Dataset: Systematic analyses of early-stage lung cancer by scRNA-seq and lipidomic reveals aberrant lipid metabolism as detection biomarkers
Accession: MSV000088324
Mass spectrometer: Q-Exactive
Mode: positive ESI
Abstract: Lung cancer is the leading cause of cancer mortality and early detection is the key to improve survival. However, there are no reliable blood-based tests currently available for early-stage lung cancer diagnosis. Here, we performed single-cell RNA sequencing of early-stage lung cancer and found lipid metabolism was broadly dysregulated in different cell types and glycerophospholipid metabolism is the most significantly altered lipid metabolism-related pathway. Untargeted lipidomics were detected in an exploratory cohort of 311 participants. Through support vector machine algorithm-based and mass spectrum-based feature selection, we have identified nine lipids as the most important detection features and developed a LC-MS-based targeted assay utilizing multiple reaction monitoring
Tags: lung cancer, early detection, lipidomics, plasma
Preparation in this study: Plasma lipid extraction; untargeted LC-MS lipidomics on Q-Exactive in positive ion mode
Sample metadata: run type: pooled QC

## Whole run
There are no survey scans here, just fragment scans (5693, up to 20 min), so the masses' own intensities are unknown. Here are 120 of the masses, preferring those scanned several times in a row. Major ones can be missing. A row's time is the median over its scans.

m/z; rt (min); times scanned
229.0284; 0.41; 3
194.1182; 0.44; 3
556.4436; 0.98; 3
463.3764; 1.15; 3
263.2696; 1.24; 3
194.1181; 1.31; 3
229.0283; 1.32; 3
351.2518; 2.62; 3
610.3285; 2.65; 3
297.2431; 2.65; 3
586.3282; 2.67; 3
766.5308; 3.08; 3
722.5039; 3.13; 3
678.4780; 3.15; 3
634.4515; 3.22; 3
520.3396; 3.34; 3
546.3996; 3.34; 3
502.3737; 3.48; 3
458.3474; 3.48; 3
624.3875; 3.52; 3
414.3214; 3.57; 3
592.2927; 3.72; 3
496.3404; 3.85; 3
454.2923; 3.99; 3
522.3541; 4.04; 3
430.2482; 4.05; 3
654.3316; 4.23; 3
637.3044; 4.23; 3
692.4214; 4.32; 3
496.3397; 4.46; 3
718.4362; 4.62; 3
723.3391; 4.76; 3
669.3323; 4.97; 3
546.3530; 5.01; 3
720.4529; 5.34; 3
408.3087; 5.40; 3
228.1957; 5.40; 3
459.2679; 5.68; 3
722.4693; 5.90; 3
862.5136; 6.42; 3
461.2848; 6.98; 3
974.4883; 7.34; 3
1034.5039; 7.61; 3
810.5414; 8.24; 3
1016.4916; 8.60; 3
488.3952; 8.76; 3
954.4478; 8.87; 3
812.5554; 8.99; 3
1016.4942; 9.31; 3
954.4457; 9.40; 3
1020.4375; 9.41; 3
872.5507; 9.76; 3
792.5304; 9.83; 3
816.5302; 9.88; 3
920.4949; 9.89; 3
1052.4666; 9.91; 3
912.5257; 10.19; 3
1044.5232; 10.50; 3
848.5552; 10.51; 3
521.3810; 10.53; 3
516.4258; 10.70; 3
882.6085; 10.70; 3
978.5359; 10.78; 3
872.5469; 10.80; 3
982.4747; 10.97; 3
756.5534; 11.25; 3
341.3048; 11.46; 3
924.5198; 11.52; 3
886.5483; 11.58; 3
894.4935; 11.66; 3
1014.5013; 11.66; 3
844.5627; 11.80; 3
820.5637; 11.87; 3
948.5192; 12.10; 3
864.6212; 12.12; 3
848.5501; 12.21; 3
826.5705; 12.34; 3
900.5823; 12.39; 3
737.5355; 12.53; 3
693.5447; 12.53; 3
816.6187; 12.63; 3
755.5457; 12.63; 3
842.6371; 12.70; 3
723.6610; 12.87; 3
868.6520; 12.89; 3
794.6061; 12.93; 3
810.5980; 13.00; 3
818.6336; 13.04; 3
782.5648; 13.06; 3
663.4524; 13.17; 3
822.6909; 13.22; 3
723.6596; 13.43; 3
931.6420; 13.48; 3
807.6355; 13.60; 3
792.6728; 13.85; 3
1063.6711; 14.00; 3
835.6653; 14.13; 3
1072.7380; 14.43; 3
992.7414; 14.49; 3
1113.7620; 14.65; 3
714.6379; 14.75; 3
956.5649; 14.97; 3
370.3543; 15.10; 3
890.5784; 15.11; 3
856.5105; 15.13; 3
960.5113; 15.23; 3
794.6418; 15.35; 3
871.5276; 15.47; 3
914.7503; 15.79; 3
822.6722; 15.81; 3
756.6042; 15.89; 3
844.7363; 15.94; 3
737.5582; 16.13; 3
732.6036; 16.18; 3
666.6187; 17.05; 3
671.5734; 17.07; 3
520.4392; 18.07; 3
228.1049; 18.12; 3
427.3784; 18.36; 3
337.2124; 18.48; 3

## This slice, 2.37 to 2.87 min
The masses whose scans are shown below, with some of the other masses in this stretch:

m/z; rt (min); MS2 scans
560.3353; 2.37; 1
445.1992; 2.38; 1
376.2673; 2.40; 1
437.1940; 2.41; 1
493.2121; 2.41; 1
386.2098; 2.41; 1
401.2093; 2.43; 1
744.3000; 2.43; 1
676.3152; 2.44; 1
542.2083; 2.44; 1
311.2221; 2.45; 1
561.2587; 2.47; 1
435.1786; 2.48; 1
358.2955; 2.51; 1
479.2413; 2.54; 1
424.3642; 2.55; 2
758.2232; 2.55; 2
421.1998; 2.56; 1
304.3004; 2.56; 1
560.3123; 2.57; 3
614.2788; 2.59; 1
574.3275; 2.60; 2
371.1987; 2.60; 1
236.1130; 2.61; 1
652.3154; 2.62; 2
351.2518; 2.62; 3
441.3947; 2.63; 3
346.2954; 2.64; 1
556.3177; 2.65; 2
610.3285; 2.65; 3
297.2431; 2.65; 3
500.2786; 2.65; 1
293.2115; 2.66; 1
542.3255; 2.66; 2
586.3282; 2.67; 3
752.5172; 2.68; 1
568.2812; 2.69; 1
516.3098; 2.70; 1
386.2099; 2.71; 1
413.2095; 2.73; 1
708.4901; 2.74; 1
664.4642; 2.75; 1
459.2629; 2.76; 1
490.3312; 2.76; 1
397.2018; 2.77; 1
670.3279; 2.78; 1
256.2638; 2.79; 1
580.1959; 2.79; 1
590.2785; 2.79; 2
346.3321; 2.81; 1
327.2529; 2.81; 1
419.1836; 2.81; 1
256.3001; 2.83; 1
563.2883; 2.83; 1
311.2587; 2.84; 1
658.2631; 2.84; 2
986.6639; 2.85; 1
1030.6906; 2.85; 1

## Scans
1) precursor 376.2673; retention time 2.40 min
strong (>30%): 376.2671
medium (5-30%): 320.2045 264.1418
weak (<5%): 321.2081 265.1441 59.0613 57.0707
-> Composition C17H39NNaO6+; not identified further. Another ion of the same compound would help confirm this.

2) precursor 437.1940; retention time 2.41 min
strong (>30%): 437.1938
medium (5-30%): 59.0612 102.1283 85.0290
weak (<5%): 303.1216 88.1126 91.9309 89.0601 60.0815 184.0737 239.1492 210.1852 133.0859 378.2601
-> Fragments with one fitting formula: 102.1283 C6H16N+, 89.0601 C4H9O2+, 88.1126 C5H14N+, 85.0290 C4H5O2+, 60.0815 C3H10N+, 59.0612 C2H7N2+. Possible markers: 89.0601 (polyethylene glycol unit), 85.0290 (the acylcarnitine marker). No confident formula. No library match.

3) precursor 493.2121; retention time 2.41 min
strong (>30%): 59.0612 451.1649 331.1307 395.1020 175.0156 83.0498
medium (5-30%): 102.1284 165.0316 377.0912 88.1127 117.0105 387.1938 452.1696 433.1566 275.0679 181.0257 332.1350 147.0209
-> Tentative composition C22H39O8P2+. Another ion of the same compound would help confirm this. Estimated probability 0.53.
Peaks:
- m/z 451.1649 C19H33O8P2+ (loss of C3H6)
- m/z 433.1566 C19H31O7P2+ (loss of C3H8O)
- m/z 395.1020 C15H25O8P2+ (loss of C7H14)
- m/z 377.0912 C15H23O7P2+
- m/z 181.0257 C5H10O5P+
- m/z 175.0156 C6H8O4P+
- m/z 165.0316 C5H10O4P+
- m/z 147.0209 C5H8O3P+
- m/z 83.0498 C5H7O+

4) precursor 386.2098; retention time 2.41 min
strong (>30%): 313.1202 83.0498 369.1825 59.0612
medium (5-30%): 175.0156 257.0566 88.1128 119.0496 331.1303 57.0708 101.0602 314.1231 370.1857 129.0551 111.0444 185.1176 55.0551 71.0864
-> Tentative composition C19H33NO5P+. Estimated probability 0.64.
Peaks:
- m/z 369.1825 C19H30O5P+ (loss of NH3)
- m/z 313.1202 C15H22O5P+ (loss of C4H11N)
- m/z 175.0156 C6H8O4P+
- m/z 119.0496 C8H7O+
- m/z 111.0444 C6H7O2+
- m/z 101.0602 C5H9O2+
- m/z 83.0498 C5H7O+
- m/z 71.0864 C5H11+
- m/z 57.0708 C4H9+
- m/z 55.0551 C4H7+

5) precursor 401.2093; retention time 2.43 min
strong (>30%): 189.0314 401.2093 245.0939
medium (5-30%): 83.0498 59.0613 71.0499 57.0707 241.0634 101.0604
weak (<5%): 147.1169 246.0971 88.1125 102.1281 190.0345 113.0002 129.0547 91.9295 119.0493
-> Tentative composition C20H34O6P+. Estimated probability 0.61.
Peaks:
- m/z 401.2093 C20H34O6P+ precursor
- m/z 245.0939 C11H18O4P+
- m/z 241.0634 C11H14O4P+
- m/z 189.0314 C7H10O4P+
- m/z 147.1169 C11H15+
- m/z 101.0604 C5H9O2+
- m/z 83.0498 C5H7O+
- m/z 71.0499 C4H7O+
- m/z 57.0707 C4H9+

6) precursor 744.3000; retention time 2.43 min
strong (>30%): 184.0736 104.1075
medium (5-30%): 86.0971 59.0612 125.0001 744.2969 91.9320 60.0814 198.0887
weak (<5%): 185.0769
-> Fragments with one fitting formula: 104.1075 C5H14NO+, 86.0971 C5H12N+, 60.0814 C3H10N+, 59.0612 C2H7N2+. Possible markers: 104.1075 (choline). No confident formula. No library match.

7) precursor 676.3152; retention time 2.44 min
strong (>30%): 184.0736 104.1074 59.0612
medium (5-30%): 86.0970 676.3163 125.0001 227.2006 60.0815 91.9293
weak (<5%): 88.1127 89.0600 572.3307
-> Fragments with one fitting formula: 104.1074 C5H14NO+, 86.0970 C5H12N+, 60.0815 C3H10N+, 59.0612 C2H7N2+. Possible markers: 104.1074 (choline). No confident formula. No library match.

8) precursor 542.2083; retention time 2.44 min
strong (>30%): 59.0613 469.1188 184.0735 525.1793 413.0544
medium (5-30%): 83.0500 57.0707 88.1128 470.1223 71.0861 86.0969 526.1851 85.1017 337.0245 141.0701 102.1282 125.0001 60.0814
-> Tentative composition C25H38NO8P2+. Estimated probability 0.58.
Peaks:
- m/z 525.1793 C25H35O8P2+ (loss of NH3)
- m/z 469.1188 C21H27O8P2+ (loss of C4H11N)
- m/z 413.0544 C17H19O8P2+
- m/z 337.0245 C11H15O8P2+
- m/z 141.0701 C11H9+
- m/z 125.0001 C2H6O4P+
- m/z 85.1017 C6H13+
- m/z 83.0500 C5H7O+
- m/z 71.0861 C5H11+
- m/z 57.0707 C4H9+

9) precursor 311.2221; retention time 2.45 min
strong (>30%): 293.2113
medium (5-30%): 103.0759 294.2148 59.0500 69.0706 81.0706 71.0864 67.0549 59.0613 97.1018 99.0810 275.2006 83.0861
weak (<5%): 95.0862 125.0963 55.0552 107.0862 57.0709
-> Composition C18H31O4+; not identified further. Estimated probability 0.99.
Peaks:
- m/z 293.2113 C18H29O3+ (loss of H2O)
- m/z 275.2006 C18H27O2+ (loss of 2 H2O)
- m/z 125.0963 C8H13O+
- m/z 103.0759 C5H11O2+
- m/z 99.0810 C6H11O+
- m/z 97.1018 C7H13+
- m/z 95.0862 C7H11+
- m/z 83.0861 C6H11+
- m/z 81.0706 C6H9+
- m/z 71.0864 C5H11+
- m/z 69.0706 C5H9+
- m/z 67.0549 C5H7+
- m/z 59.0500 C3H7O+
- m/z 55.0552 C4H7+

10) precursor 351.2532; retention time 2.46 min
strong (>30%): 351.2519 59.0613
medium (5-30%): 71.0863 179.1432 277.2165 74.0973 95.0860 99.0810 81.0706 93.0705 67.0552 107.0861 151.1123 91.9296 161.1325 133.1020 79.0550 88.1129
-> Likely formula C21H34O4 ([M+H]+, ion C21H35O4+). Estimated probability 0.77.
Peaks:
- m/z 351.2519 C21H35O4+ precursor
- m/z 277.2165 C18H29O2+ (loss of C3H6O2)
- m/z 179.1432 C12H19O+
- m/z 161.1325 C12H17+
- m/z 151.1123 C10H15O+
- m/z 133.1020 C10H13+
- m/z 107.0861 C8H11+
- m/z 99.0810 C6H11O+
- m/z 95.0860 C7H11+
- m/z 93.0705 C7H9+
- m/z 81.0706 C6H9+
- m/z 79.0550 C6H7+
- m/z 71.0863 C5H11+
- m/z 67.0552 C5H7+

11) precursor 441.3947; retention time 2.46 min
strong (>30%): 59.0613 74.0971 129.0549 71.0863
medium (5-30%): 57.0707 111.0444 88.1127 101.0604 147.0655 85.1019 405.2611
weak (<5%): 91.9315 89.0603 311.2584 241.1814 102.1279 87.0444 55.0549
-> Likely formula C27H52O4 ([M+H]+, ion C27H53O4+). Estimated probability 0.89. Likely class: Fatty Acyls.
Chance of each structure for C27H52O4 [M+H]+:
- CCCCCCCCCCCCCOC(=O)CCCCC(=O)OCCCCCCCC (in silico) (0.14)
- other (0.86)
Peaks:
- m/z 147.0655 C6H11O4+
- m/z 129.0549 C6H9O3+
- m/z 111.0444 C6H7O2+
- m/z 101.0604 C5H9O2+
- m/z 85.1019 C6H13+
- m/z 71.0863 C5H11+
- m/z 57.0707 C4H9+

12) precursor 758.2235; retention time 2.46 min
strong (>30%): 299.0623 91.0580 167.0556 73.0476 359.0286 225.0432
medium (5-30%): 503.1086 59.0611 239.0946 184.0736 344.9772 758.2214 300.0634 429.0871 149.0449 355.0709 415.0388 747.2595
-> Likely siloxane background ion. Estimated probability 0.95.

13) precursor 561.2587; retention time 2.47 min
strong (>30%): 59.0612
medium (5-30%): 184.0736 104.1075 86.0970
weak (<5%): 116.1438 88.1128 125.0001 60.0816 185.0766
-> Fragments with one fitting formula: 104.1075 C5H14NO+, 86.0970 C5H12N+, 59.0612 C2H7N2+. Possible markers: 104.1075 (choline). No confident formula. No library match.

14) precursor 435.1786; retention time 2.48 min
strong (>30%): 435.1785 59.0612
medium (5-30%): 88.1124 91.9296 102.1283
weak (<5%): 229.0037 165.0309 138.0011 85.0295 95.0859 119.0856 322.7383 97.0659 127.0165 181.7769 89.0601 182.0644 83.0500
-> Tentative composition C24H28NaO6+. Another ion of the same compound would help confirm this.

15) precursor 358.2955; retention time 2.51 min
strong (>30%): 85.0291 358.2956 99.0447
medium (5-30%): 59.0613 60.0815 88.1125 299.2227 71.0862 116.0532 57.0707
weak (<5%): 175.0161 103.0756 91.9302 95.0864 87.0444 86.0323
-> CAR 13:0, C20H39NO4, [M+H]+; acylcarnitine by its class-specific fragments.
Peaks:
- m/z 358.2956 C20H40NO4+ precursor
- m/z 299.2227 C17H31O4+ (loss of C3H9N)
- m/z 99.0447 C5H7O2+
- m/z 88.1125 C5H14N+
- m/z 85.0291 C4H5O2+
- m/z 71.0862 C5H11+
- m/z 60.0815 C3H10N+
- m/z 57.0707 C4H9+

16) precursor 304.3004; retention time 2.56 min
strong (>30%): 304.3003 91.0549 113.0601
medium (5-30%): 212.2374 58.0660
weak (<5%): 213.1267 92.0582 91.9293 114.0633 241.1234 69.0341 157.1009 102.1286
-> [M]+ of C21H38N: Benzododecinium, CCCCCCCCCCCC[N+](C)(C)Cc1ccccc1, or an isomer much like it. Estimated probability 0.99. Likely class: Benzene and substituted derivatives.
Peaks:
- m/z 304.3003 C21H38N+ precursor
- m/z 212.2374 C14H30N+ (loss of C7H8)
- m/z 91.0549 C7H7+
- m/z 58.0660 C3H8N+

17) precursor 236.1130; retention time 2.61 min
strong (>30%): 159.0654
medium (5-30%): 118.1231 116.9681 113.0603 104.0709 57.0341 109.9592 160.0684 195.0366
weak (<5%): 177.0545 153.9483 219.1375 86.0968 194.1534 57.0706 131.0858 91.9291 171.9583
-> Composition C9H18NO6+; not identified further. Estimated probability 0.98.
Peaks:
- m/z 159.0654 C7H11O4+ (loss of C2H7NO2)
- m/z 113.0603 C6H9O2+
- m/z 57.0341 C3H5O+

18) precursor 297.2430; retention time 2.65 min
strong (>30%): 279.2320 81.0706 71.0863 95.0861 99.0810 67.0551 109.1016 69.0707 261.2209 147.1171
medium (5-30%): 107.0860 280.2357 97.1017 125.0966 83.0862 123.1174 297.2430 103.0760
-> Composition C18H33O3+; not identified further. Estimated probability 1.00.
Peaks:
- m/z 297.2430 C18H33O3+ precursor
- m/z 279.2320 C18H31O2+ (loss of H2O)
- m/z 261.2209 C18H29O+ (loss of 2 H2O)
- m/z 147.1171 C11H15+
- m/z 125.0966 C8H13O+
- m/z 123.1174 C9H15+
- m/z 109.1016 C8H13+
- m/z 107.0860 C8H11+
- m/z 103.0760 C5H11O2+
- m/z 99.0810 C6H11O+
- m/z 97.1017 C7H13+
- m/z 95.0861 C7H11+
- m/z 83.0862 C6H11+
- m/z 81.0706 C6H9+
- m/z 71.0863 C5H11+
- m/z 69.0707 C5H9+
- m/z 67.0551 C5H7+

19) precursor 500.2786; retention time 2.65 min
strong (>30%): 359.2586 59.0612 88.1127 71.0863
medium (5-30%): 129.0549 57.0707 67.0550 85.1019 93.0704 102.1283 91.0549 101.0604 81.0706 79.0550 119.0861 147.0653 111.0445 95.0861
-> Fragments are those of a lysophosphatidylethanolamine. Mass fits LPE 20:5, C25H42NO7P, as [M+H]+. The chain is known only by its carbons and double bonds.
Peaks:
- m/z 359.2586 C23H35O3+
- m/z 147.0653 C6H11O4+
- m/z 129.0549 C6H9O3+
- m/z 119.0861 C9H11+
- m/z 111.0445 C6H7O2+
- m/z 102.1283 C6H16N+
- m/z 101.0604 C5H9O2+
- m/z 95.0861 C7H11+
- m/z 93.0704 C7H9+
- m/z 91.0549 C7H7+
- m/z 88.1127 C5H14N+
- m/z 85.1019 C6H13+
- m/z 81.0706 C6H9+
- m/z 79.0550 C6H7+
- m/z 71.0863 C5H11+
- m/z 67.0550 C5H7+
- m/z 57.0707 C4H9+

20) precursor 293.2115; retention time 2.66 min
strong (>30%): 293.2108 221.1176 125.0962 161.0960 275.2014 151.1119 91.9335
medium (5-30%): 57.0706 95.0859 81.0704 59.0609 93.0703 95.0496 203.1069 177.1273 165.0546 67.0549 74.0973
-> Composition C18H29O3+; not identified further. Estimated probability 0.99.
Peaks:
- m/z 293.2108 C18H29O3+ precursor
- m/z 275.2014 C18H27O2+ (loss of H2O)
- m/z 221.1176 C13H17O3+ (loss of C5H12)
- m/z 177.1273 C12H17O+
- m/z 165.0546 C9H9O3+
- m/z 161.0960 C11H13O+
- m/z 151.1119 C10H15O+
- m/z 125.0962 C8H13O+
- m/z 95.0859 C7H11+
- m/z 95.0496 C6H7O+
- m/z 93.0703 C7H9+
- m/z 81.0704 C6H9+
- m/z 67.0549 C5H7+
- m/z 57.0706 C4H9+

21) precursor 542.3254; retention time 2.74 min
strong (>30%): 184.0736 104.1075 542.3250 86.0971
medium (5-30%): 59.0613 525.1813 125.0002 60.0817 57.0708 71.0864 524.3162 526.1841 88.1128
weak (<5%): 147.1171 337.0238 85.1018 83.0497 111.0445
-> Fragments are those of a lysophosphatidylcholine. Mass fits LPC 20:5, C28H48NO7P, as [M+H]+.
Peaks:
- m/z 542.3250 C28H49NO7P+ precursor
- m/z 524.3162 C28H47NO6P+ (loss of H2O)
- m/z 147.1171 C11H15+
- m/z 125.0002 C2H6O4P+
- m/z 104.1075 C5H14NO+
- m/z 88.1128 C5H14N+
- m/z 86.0971 C5H12N+
- m/z 71.0864 C5H11+
- m/z 60.0817 C3H10N+
- m/z 57.0708 C4H9+

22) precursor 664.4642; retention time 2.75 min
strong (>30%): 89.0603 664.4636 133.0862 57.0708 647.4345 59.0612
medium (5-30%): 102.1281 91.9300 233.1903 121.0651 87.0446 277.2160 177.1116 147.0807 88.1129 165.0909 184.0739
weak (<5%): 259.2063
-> Composition C34H66NO11+; not identified further. Estimated probability 1.00.
Peaks:
- m/z 664.4636 C34H66NO11+ precursor
- m/z 277.2160 C18H29O2+
- m/z 259.2063 C18H27O+
- m/z 233.1903 C16H25O+
- m/z 165.0909 C10H13O2+
- m/z 147.0807 C10H11O+
- m/z 133.0862 C6H13O3+
- m/z 121.0651 C8H9O+
- m/z 89.0603 C4H9O2+
- m/z 87.0446 C4H7O2+
- m/z 57.0708 C4H9+

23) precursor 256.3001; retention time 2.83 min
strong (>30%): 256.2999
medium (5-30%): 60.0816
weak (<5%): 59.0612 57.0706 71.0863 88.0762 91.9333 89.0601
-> Composition C17H38N+; not identified further. Estimated probability 1.00. Likely class: Organonitrogen compounds.
Peaks:
- m/z 256.2999 C17H38N+ precursor
- m/z 71.0863 C5H11+
- m/z 60.0816 C3H10N+
- m/z 57.0706 C4H9+

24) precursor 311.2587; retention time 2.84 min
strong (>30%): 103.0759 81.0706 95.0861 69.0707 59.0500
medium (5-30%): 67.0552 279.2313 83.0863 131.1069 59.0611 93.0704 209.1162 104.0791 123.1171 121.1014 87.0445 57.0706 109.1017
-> Composition C19H35O3+; not identified further. Estimated probability 0.99.
Peaks:
- m/z 279.2313 C18H31O2+ (loss of CH4O)
- m/z 131.1069 C7H15O2+
- m/z 123.1171 C9H15+
- m/z 121.1014 C9H13+
- m/z 109.1017 C8H13+
- m/z 103.0759 C5H11O2+
- m/z 95.0861 C7H11+
- m/z 93.0704 C7H9+
- m/z 87.0445 C4H7O2+
- m/z 83.0863 C6H11+
- m/z 81.0706 C6H9+
- m/z 69.0707 C5H9+
- m/z 67.0552 C5H7+
- m/z 59.0500 C3H7O+
- m/z 57.0706 C4H9+

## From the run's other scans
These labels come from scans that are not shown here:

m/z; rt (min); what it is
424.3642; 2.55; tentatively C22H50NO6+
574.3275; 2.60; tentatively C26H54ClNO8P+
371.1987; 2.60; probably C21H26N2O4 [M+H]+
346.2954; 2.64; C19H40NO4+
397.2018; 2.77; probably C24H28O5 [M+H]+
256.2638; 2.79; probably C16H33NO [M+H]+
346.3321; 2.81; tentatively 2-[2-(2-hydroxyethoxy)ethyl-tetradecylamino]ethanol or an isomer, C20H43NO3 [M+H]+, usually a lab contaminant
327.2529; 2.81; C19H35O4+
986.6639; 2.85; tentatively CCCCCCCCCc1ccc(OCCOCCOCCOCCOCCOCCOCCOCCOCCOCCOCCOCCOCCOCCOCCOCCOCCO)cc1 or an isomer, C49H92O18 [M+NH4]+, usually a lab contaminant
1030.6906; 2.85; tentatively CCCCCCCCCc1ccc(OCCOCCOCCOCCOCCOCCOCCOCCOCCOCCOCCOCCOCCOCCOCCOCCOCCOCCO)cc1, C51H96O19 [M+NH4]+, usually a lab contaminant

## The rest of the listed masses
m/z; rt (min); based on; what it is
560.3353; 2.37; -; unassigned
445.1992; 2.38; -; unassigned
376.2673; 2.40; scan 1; probably C17H39NNaO6+
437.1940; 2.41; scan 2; unassigned
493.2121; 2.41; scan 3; tentatively C22H39O8P2+
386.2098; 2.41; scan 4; tentatively C19H33NO5P+
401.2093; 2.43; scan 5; tentatively C20H34O6P+
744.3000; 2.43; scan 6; unassigned
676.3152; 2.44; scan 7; unassigned
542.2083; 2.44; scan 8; tentatively C25H38NO8P2+
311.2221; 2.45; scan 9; C18H31O4+
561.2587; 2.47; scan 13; unassigned
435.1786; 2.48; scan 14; tentatively C24H28NaO6+
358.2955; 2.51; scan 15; CAR 13:0, C20H39NO4 [M+H]+
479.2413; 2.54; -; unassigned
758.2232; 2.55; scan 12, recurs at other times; probably a siloxane background ion (perhaps background, or a peak's tail)
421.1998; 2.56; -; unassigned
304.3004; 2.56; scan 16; Benzododecinium or an isomer, C21H38N [M]+, usually a lab contaminant
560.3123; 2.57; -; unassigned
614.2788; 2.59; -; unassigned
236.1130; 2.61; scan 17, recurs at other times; C9H18NO6+ (perhaps background, or a peak's tail)
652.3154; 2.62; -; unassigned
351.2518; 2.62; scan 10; probably C21H34O4 [M+H]+
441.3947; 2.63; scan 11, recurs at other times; probably C27H52O4 [M+H]+ (perhaps background, or a peak's tail)
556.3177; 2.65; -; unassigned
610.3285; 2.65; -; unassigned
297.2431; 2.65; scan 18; C18H33O3+
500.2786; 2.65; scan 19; LPE 20:5, C25H42NO7P [M+H]+
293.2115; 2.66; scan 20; C18H29O3+
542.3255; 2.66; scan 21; LPC 20:5, C28H48NO7P [M+H]+
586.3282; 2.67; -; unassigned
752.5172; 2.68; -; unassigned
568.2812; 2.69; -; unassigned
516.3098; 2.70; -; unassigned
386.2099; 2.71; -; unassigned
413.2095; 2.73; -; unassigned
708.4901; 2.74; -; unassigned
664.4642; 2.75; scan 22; C34H66NO11+
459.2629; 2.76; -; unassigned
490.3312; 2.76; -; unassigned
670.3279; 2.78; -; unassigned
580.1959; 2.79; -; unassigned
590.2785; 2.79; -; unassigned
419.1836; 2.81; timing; probably [M+Na]+ of the molecule that gives 397.2018 (C24H28O5)
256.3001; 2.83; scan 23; C17H38N+
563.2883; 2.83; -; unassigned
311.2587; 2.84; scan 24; C19H35O3+
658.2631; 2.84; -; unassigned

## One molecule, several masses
- At 2.77 min, 2 masses probably come from one molecule, C24H28O5: 397.2018 [M+H]+ and 419.1836 [M+Na]+.